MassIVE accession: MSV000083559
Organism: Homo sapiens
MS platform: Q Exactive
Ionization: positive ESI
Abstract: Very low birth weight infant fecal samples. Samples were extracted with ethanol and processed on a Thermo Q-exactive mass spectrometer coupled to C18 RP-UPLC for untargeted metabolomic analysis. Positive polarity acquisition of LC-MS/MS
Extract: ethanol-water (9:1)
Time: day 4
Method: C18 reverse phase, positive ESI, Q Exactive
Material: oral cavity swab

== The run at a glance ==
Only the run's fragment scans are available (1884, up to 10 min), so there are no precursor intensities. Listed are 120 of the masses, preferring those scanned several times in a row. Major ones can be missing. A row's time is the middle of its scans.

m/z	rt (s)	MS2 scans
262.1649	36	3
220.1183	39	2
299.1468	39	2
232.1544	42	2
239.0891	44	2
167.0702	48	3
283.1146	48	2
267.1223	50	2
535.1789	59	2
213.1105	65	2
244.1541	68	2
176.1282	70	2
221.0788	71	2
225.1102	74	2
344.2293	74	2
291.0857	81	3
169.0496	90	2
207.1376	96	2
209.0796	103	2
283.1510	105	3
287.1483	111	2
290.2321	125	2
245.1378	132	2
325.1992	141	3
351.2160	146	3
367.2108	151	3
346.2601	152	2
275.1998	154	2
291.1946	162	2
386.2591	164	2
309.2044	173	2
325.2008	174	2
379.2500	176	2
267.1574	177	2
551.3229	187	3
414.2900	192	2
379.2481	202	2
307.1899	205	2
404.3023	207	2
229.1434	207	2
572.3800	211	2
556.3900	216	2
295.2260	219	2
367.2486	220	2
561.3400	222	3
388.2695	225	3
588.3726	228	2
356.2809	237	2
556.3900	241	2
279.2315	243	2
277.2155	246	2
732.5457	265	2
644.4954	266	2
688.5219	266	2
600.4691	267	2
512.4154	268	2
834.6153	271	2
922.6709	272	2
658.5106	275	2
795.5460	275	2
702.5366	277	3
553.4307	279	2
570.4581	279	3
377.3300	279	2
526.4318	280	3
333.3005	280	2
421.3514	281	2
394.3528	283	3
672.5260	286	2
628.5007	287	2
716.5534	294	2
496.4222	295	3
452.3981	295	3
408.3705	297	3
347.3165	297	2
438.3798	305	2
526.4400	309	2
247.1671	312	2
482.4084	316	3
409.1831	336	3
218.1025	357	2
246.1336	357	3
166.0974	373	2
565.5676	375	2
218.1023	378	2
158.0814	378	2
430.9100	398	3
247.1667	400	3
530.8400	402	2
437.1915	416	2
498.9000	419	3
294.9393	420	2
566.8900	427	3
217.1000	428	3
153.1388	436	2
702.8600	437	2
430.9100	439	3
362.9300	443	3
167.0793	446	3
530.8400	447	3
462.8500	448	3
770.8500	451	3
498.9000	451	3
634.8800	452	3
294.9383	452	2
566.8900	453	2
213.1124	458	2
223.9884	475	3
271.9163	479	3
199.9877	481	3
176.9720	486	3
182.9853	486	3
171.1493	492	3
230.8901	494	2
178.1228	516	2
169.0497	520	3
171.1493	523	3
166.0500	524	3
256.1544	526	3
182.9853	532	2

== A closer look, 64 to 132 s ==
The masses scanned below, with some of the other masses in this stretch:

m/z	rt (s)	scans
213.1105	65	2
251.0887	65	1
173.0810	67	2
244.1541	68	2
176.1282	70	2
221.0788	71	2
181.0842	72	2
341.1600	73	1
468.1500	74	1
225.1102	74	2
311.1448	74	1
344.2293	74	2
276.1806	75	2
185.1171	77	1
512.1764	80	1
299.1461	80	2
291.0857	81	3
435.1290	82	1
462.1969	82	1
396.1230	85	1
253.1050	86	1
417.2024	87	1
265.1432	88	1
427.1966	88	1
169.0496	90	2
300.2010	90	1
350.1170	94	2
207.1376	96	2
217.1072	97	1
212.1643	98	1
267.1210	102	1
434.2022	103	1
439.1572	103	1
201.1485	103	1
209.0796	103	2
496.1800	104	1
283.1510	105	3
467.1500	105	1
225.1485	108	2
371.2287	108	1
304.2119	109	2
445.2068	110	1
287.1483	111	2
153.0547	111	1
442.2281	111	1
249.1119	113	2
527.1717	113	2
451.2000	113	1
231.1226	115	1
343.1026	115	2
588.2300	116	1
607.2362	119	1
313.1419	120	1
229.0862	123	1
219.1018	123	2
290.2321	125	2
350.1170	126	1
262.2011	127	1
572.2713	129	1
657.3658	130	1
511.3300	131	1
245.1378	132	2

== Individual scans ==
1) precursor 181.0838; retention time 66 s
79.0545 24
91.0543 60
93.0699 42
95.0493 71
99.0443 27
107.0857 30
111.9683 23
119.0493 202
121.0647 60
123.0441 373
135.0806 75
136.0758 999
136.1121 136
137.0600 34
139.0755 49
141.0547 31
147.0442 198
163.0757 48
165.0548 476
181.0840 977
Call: Best ion formula, uncertain: C8H14NaO3+. A better scan would help confirm this.

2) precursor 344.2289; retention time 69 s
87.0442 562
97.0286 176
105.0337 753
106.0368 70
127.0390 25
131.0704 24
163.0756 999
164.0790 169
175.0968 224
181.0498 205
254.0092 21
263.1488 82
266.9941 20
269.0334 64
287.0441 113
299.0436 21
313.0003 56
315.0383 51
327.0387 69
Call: Likely heptaethylene glycol, OCCOCCOCCOCCOCCOCCOCCO (C14H30O8, [M+NH4]+).
Chance of each structure for C14H30O8 [M+NH4]+: heptaethylene glycol, OCCOCCOCCOCCOCCOCCOCCO, p=70%; none of these, p=30%
Assigned peaks: 263.1488 C12H23O6+; 175.0968 C8H15O4+; 163.0756 C10H11O2+; 105.0337 C7H5O+; 97.0286 C5H5O2+; 87.0442 C4H7O2+

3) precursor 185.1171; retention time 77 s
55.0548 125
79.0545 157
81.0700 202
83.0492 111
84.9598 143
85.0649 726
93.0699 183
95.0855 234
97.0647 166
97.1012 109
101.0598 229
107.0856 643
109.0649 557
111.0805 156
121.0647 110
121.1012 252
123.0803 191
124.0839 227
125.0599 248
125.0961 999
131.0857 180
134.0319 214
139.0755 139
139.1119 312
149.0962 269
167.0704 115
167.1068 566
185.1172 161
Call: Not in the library, but it fragments like 6-[(2Z)-pent-2-en-1-yl]oxan-2-one (CCC=CCC1CCCC(=O)O1) offset by +15.9949 = +O. Formula C10H16O3, [M+H]+. The scaffold is a hypothesis.
Assigned peaks: 185.1172 C10H17O3+ (precursor); 167.1068 C10H15O2+; 149.0962 C10H13O+; 139.1119 C9H15O+; 139.0755 C8H11O2+; 125.0961 C8H13O+; 125.0599 C7H9O2+; 121.0647 C8H9O+; 111.0805 C7H11O+; 109.0649 C7H9O+; 107.0856 C8H11+; 101.0598 C5H9O2+; 97.1012 C7H13+; 97.0647 C6H9O+; 95.0855 C7H11+; 93.0699 C7H9+; 85.0649 C5H9O+; 83.0492 C5H7O+; 81.0700 C6H9+; 79.0545 C6H7+; 55.0548 C4H7+

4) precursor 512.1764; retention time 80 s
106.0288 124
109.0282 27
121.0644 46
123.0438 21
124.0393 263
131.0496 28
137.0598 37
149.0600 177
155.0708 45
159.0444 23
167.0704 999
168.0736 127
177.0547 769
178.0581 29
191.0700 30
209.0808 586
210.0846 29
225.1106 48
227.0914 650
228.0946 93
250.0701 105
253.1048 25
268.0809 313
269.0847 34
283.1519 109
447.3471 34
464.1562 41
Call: C23H30NO12+; most likely C23H29NO12 as [M+H]+. No structure assigned.
Assigned peaks: 464.1562 C22H26NO10+; 268.0809 C12H14NO6+; 250.0701 C12H12NO5+; 227.0914 C11H15O5+; 209.0808 C11H13O4+; 177.0547 C10H9O3+; 167.0704 C9H11O3+; 155.0708 C8H11O3+; 149.0600 C9H9O2+; 124.0393 C6H6NO2+; 121.0644 C8H9O+; 106.0288 C6H4NO+

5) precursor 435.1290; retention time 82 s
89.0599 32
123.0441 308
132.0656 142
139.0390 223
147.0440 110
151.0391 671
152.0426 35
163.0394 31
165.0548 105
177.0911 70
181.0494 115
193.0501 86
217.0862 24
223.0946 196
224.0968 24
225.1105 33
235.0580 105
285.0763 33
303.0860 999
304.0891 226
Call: C21H23O10+; most likely C21H22O10 as [M+H]+. No structure assigned.
Chance of each structure for C21H22O10 [M+H]+: OCC1OC2(Cc3c(cc(O)c4c3OC(c3ccc(O)c(O)c3)C(O)C4)O2)C(O)C1O, p=10%; Oc1ccc(C2Oc3c(c(O)cc4c3CC3(OCC(O)C(O)C3O)O4)CC2O)cc1O, p=8%; none of these, p=82%
Assigned peaks: 303.0860 C16H15O6+; 193.0501 C10H9O4+; 181.0494 C9H9O4+; 177.0911 C11H13O2+; 165.0548 C9H9O3+; 151.0391 C8H7O3+; 147.0440 C9H7O2+; 139.0390 C7H7O3+; 123.0441 C7H7O2+

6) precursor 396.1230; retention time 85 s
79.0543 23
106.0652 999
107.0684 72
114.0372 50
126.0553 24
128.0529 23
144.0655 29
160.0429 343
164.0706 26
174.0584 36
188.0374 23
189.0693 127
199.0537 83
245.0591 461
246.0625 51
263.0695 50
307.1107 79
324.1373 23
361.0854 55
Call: C17H22N3O6S+; most likely C17H21N3O6S as [M+H]+. No structure assigned. Class: Carboxylic acids and derivatives.
Chance of each structure for C17H21N3O6S [M+H]+: CC1(C)SC(C(NC(=O)C(N)c2ccccc2)C(=O)O)N(C=O)C1C(=O)O, p=30%; CC1(C)SC(C(NC(=O)C(NC=O)c2ccccc2)C(=O)O)NC1C(=O)O (in silico), p=6%; none of these, p=64%
Assigned peaks: 361.0854 C17H17N2O5S+; 307.1107 C15H19N2O3S+; 263.0695 C9H15N2O5S+; 245.0591 C9H13N2O4S+; 160.0429 C6H10NO2S+; 114.0372 C5H8NS+; 106.0652 C7H8N+

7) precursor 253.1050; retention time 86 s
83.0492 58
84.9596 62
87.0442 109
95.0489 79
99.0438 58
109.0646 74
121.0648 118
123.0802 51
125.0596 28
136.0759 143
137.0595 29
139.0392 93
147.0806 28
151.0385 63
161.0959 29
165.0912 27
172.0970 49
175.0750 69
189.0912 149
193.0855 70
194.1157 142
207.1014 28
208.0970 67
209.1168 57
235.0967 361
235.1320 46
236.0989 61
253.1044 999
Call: Composition C11H18NaO5+; not identified further. A better scan would help confirm this.

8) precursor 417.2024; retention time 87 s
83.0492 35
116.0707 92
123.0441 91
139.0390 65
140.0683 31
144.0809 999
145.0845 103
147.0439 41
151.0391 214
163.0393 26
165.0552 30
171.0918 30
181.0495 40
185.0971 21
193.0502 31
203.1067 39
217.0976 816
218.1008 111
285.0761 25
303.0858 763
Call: Fragments with one fitting formula: 144.0809 C10H10N+, 116.0707 C5H10NO2+. Formula candidates: C22H29N2O6+, score 0.49.

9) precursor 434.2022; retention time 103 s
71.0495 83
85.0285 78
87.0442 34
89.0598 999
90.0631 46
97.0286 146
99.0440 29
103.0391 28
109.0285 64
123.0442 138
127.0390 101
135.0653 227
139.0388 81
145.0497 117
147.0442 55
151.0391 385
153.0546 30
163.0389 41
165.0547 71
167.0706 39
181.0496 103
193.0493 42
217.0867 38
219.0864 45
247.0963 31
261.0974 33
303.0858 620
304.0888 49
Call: C19H32NO10+; most likely C19H28O10 as [M+NH4]+. No structure assigned.
Assigned peaks: 303.0858 C16H15O6+; 219.0864 C9H15O6+; 193.0493 C10H9O4+; 181.0496 C9H9O4+; 165.0547 C9H9O3+; 163.0389 C9H7O3+; 151.0391 C8H7O3+; 147.0442 C9H7O2+; 145.0497 C6H9O4+; 139.0388 C7H7O3+; 135.0653 C5H11O4+; 127.0390 C6H7O3+; 123.0442 C7H7O2+; 109.0285 C6H5O2+; 97.0286 C5H5O2+; 89.0598 C4H9O2+; 85.0285 C4H5O2+; 71.0495 C4H7O+

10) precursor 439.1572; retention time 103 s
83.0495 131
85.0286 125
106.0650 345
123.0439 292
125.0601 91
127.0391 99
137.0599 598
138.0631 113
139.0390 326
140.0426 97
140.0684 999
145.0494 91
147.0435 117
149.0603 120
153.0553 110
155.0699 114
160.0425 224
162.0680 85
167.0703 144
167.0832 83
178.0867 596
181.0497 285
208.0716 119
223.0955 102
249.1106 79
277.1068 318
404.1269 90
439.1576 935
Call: Comes out with scan 9, and together they fit one molecule, C19H28O10, as [M+NH4]+ there and [M+Na]+ here. That would make the ion C19H28NaO10+.
Assigned peaks: 439.1576 C19H28NaO10+ (precursor); 277.1068 C15H17O5+; 249.1106 C12H18NaO4+; 181.0497 C9H9O4+; 167.0703 C9H11O3+; 155.0699 C8H11O3+; 153.0553 C8H9O3+; 149.0603 C9H9O2+; 147.0435 C9H7O2+; 145.0494 C6H9O4+; 139.0390 C7H7O3+; 137.0599 C8H9O2+; 127.0391 C6H7O3+; 125.0601 C7H9O2+; 123.0439 C7H7O2+; 85.0286 C4H5O2+; 83.0495 C5H7O+

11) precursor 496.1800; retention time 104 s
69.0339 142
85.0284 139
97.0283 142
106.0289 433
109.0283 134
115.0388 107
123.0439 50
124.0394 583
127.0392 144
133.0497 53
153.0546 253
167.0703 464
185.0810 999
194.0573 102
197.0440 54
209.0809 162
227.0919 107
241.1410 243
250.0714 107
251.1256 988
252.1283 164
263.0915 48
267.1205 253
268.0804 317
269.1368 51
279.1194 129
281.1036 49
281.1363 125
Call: Fragments with one fitting formula: 127.0392 C6H7O3+, 124.0394 C6H6NO2+, 115.0388 C5H7O3+, 85.0284 C4H5O2+, 69.0339 C4H5O+. Formula candidates: C21H31NNaO11+, score 0.25.

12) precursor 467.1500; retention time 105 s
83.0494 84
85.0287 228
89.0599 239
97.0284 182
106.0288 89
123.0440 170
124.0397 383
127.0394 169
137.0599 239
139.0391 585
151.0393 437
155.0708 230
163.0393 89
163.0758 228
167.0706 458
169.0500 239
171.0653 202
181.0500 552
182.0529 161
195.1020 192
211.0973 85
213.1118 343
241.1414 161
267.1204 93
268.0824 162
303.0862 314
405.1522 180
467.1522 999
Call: C20H28NaO11+; most likely C20H28O11 as [M+Na]+. No structure assigned. Another ion of the same compound would help confirm this.
Assigned peaks: 467.1522 C20H28NaO11+ (precursor); 405.1522 C19H26NaO8+; 267.1204 C12H20NaO5+; 241.1414 C11H22NaO4+; 213.1118 C11H17O4+; 211.0973 C11H15O4+; 195.1020 C11H15O3+; 181.0500 C9H9O4+; 171.0653 C8H11O4+; 169.0500 C8H9O4+; 167.0706 C9H11O3+; 163.0758 C10H11O2+; 163.0393 C9H7O3+; 155.0708 C8H11O3+; 151.0393 C8H7O3+; 139.0391 C7H7O3+; 137.0599 C8H9O2+; 127.0394 C6H7O3+; 123.0440 C7H7O2+; 97.0284 C5H5O2+; 89.0599 C4H9O2+; 85.0287 C4H5O2+; 83.0494 C5H7O+

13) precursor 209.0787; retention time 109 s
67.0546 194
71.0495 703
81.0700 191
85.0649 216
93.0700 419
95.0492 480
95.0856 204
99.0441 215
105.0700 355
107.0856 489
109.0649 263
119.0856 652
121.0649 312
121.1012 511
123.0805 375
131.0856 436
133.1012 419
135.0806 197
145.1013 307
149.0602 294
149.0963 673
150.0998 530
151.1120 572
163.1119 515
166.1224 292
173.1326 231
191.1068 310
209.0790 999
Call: Composition C9H14NaO4+; not identified further. Another ion of the same compound would help confirm this.
Assigned peaks: 209.0790 C9H14NaO4+ (precursor); 149.0602 C9H9O2+; 135.0806 C9H11O+; 121.0649 C8H9O+; 109.0649 C7H9O+; 107.0856 C8H11+; 105.0700 C8H9+; 99.0441 C5H7O2+; 95.0856 C7H11+; 95.0492 C6H7O+; 93.0700 C7H9+; 85.0649 C5H9O+; 81.0700 C6H9+; 71.0495 C4H7O+; 67.0546 C5H7+

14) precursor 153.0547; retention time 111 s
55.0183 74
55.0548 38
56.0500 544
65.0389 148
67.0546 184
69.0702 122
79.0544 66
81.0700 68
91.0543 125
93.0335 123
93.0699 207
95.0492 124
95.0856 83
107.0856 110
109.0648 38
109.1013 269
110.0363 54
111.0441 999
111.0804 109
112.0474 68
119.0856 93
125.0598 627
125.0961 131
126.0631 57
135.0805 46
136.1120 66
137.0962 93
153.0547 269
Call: C8H9O3+; most likely C8H8O3 as [M+H]+. No structure assigned.
Assigned peaks: 153.0547 C8H9O3+ (precursor); 125.0598 C7H9O2+; 111.0441 C6H7O2+; 95.0492 C6H7O+; 93.0335 C6H5O+; 91.0543 C7H7+; 81.0700 C6H9+; 79.0544 C6H7+; 69.0702 C5H9+; 67.0546 C5H7+; 65.0389 C5H5+; 55.0183 C3H3O+

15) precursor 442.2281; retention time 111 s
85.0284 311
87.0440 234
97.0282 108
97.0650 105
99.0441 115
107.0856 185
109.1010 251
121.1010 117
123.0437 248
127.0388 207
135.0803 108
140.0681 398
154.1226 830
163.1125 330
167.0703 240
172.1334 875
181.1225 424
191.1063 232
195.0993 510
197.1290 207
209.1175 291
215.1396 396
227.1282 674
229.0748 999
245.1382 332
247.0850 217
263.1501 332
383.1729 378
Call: Best ion formula, uncertain: C18H36NO11+.
Assigned peaks: 263.1501 C12H23O6+; 245.1382 C12H21O5+; 229.0748 C13H11NO3+•; 227.1282 C12H19O4+; 209.1175 C12H17O3+; 191.1063 C12H15O2+; 181.1225 C11H17O2+; 172.1334 C9H18NO2+; 167.0703 C9H11O3+; 163.1125 C11H15O+; 154.1226 C9H16NO+; 135.0803 C9H11O+; 127.0388 C6H7O3+; 123.0437 C7H7O2+; 121.1010 C9H13+; 109.1010 C8H13+; 107.0856 C8H11+; 99.0441 C5H7O2+; 97.0650 C6H9O+; 97.0282 C5H5O2+; 87.0440 C4H7O2+; 85.0284 C4H5O2+

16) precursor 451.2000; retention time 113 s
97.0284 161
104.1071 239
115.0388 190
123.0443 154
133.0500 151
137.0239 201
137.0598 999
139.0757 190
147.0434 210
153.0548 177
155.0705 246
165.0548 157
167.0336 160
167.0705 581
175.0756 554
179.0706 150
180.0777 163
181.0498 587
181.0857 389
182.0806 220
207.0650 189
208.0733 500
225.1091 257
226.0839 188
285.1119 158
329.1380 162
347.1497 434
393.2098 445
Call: Fragments with one fitting formula: 155.0705 C8H11O3+, 153.0548 C8H9O3+, 123.0443 C7H7O2+, 115.0388 C5H7O3+, 104.1071 C5H14NO+. Commonly read as 104.1071 (choline), though other structures fit.

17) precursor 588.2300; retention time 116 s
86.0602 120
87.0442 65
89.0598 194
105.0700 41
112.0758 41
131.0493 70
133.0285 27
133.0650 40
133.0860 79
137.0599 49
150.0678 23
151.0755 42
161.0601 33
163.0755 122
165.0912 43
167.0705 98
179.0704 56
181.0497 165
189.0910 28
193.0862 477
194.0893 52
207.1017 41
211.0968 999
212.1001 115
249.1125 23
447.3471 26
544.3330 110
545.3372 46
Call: C26H38NO14+; most likely C26H34O14 as [M+NH4]+. No structure assigned.
Assigned peaks: 211.0968 C11H15O4+; 207.1017 C12H15O3+; 193.0862 C11H13O3+; 181.0497 C9H9O4+; 179.0704 C10H11O3+; 167.0705 C9H11O3+; 165.0912 C10H13O2+; 163.0755 C10H11O2+; 151.0755 C9H11O2+; 137.0599 C8H9O2+; 133.0860 C6H13O3+; 131.0493 C9H7O+; 105.0700 C8H9+; 89.0598 C4H9O2+; 87.0442 C4H7O2+

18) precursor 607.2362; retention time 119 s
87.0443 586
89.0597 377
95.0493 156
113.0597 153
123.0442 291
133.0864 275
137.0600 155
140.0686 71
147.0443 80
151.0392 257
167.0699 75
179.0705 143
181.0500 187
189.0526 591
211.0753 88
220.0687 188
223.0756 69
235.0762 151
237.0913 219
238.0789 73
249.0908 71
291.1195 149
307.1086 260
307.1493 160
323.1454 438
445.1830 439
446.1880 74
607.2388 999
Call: C28H40NaO13+; most likely C28H40O13 as [M+Na]+. No structure assigned.
Chance of each structure for C28H40O13 [M+Na]+: COc1cc(CC(CO)C(COC2OC(CO)C(O)C(O)C2O)Cc2cc(OC)c(O)c(OC)c2)cc(OC)c1O, p=8%; COc1cc(CC(CO)C(CO)Cc2cc(OC)c(OC3OC(CO)C(O)C(O)C3O)c(OC)c2)cc(OC)c1O, p=8%; COCC(Cc1cc(OC)c(O)c(OC)c1)C(COC1OC(CO)C(O)C(O)C1O)Cc1cc(O)c(O)c(OC)c1, p=4%; none of these, p=80%
Assigned peaks: 607.2388 C28H40NaO13+ (precursor); 445.1830 C22H30NaO8+; 323.1454 C15H24NaO6+; 307.1493 C24H19+; 291.1195 C14H20NaO5+; 249.0908 C17H13O2+; 238.0789 C19H10+•; 237.0913 C16H13O2+; 235.0762 C16H11O2+; 223.0756 C15H11O2+; 211.0753 C14H11O2+; 189.0526 C9H10NaO3+; 181.0500 C9H9O4+; 179.0705 C10H11O3+; 167.0699 C9H11O3+; 151.0392 C8H7O3+; 147.0443 C9H7O2+; 137.0600 C8H9O2+; 133.0864 C6H13O3+; 123.0442 C7H7O2+; 113.0597 C6H9O2+; 95.0493 C6H7O+; 89.0597 C4H9O2+; 87.0443 C4H7O2+

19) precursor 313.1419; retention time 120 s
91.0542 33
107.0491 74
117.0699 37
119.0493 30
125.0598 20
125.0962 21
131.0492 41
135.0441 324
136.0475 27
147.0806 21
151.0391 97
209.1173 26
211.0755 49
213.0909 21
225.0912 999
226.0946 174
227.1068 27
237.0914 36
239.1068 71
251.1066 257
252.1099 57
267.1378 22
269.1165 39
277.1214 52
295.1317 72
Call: Composition C19H21O4+; not identified further. Class: Diarylheptanoids. Possibly formed in the source.
Assigned peaks: 295.1317 C19H19O3+; 277.1214 C19H17O2+; 251.1066 C17H15O2+; 239.1068 C16H15O2+; 225.0912 C15H13O2+; 211.0755 C14H11O2+; 151.0391 C8H7O3+; 135.0441 C8H7O2+; 131.0492 C9H7O+; 107.0491 C7H7O+

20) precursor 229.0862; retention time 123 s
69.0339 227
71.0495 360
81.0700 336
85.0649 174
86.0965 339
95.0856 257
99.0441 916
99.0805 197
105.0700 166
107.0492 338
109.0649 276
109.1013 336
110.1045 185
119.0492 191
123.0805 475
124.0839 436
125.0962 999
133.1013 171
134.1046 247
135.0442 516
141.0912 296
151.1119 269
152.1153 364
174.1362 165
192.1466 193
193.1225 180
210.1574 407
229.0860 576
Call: Fragments with one fitting formula: 105.0700 C8H9+, 86.0965 C5H12N+, 81.0700 C6H9+, 71.0495 C4H7O+, 69.0339 C4H5O+. Commonly read as 86.0965 (leucine or isoleucine immonium), though other structures fit.

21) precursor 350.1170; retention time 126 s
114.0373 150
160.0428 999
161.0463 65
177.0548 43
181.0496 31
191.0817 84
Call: C16H20N3O4S+; most likely C16H19N3O4S as [M+H]+. No structure assigned.
Assigned peaks: 191.0817 C10H11N2O2+; 177.0548 C10H9O3+; 160.0428 C6H10NO2S+; 114.0373 C5H8NS+

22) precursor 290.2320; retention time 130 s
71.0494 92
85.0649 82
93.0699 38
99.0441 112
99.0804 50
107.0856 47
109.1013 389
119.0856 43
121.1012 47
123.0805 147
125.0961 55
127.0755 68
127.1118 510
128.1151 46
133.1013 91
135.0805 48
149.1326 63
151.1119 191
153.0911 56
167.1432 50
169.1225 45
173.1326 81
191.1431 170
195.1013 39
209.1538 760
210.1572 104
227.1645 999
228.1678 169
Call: C15H32NO4+; most likely C15H28O4 as [M+NH4]+. No structure assigned.
Assigned peaks: 227.1645 C13H23O3+; 209.1538 C13H21O2+; 191.1431 C13H19O+; 173.1326 C13H17+; 153.0911 C9H13O2+; 151.1119 C10H15O+; 149.1326 C11H17+; 135.0805 C9H11O+; 133.1013 C10H13+; 127.1118 C8H15O+; 127.0755 C7H11O2+; 125.0961 C8H13O+; 121.1012 C9H13+; 119.0856 C9H11+; 109.1013 C8H13+; 107.0856 C8H11+; 99.0804 C6H11O+; 99.0441 C5H7O2+; 85.0649 C5H9O+; 71.0494 C4H7O+

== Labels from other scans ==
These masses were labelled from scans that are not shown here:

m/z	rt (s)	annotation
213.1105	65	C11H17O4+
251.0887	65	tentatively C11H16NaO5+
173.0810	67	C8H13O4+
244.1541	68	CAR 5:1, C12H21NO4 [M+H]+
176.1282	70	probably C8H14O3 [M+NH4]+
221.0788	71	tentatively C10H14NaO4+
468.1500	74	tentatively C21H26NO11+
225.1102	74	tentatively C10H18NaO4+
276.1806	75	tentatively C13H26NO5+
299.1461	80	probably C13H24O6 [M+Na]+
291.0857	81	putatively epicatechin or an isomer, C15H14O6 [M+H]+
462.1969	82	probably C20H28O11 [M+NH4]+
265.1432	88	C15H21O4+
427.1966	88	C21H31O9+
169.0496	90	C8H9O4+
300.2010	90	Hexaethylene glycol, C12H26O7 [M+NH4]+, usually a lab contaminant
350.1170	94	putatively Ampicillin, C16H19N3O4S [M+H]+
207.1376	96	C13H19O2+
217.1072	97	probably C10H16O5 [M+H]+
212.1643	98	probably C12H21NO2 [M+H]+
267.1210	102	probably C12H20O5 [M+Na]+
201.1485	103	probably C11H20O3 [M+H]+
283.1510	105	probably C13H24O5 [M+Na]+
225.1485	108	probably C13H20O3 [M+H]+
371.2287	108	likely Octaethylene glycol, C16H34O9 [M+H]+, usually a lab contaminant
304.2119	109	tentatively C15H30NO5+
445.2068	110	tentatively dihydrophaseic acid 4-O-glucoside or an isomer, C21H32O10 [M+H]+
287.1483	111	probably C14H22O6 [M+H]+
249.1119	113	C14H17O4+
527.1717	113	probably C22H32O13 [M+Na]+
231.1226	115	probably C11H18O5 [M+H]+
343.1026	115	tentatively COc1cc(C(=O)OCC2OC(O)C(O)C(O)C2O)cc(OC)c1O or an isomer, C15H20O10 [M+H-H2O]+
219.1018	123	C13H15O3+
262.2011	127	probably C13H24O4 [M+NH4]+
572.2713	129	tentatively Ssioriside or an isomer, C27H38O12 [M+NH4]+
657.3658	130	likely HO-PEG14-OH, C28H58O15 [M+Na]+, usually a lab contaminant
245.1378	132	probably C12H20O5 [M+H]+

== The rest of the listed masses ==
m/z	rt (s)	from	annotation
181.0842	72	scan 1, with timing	probably [M+Na]+ of the molecule that gives 176.1282 (C8H14O3)
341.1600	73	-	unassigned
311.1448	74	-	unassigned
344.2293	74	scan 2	likely heptaethylene glycol, C14H30O8 [M+NH4]+, usually a lab contaminant
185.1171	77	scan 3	probably C10H16O3 [M+H]+
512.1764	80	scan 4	probably C23H29NO12 [M+H]+
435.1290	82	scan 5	probably C21H22O10 [M+H]+
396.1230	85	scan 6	probably C17H21N3O6S [M+H]+
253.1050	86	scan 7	probably C11H18NaO5+
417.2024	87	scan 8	unassigned
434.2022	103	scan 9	probably C19H28O10 [M+NH4]+
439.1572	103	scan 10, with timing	probably [M+Na]+ of the molecule that gives 434.2022 (C19H28O10)
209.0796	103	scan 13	probably C9H14NaO4+
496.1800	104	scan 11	unassigned
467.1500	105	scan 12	probably C20H28O11 [M+Na]+
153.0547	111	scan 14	probably C8H8O3 [M+H]+
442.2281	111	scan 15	tentatively C18H36NO11+
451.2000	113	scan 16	unassigned
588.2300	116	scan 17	probably C26H34O14 [M+NH4]+
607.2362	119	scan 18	probably C28H40O13 [M+Na]+
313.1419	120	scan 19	C19H21O4+
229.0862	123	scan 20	unassigned
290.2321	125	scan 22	probably C15H28O4 [M+NH4]+
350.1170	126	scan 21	probably C16H19N3O4S [M+H]+
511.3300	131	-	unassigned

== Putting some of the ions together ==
- At 70 s, 2 masses probably come from one molecule, C8H14O3: 176.1282 [M+NH4]+ and 181.0842 [M+Na]+.
- At 103 s, 2 masses probably come from one molecule, C19H28O10: 434.2022 [M+NH4]+ and 439.1572 [M+Na]+.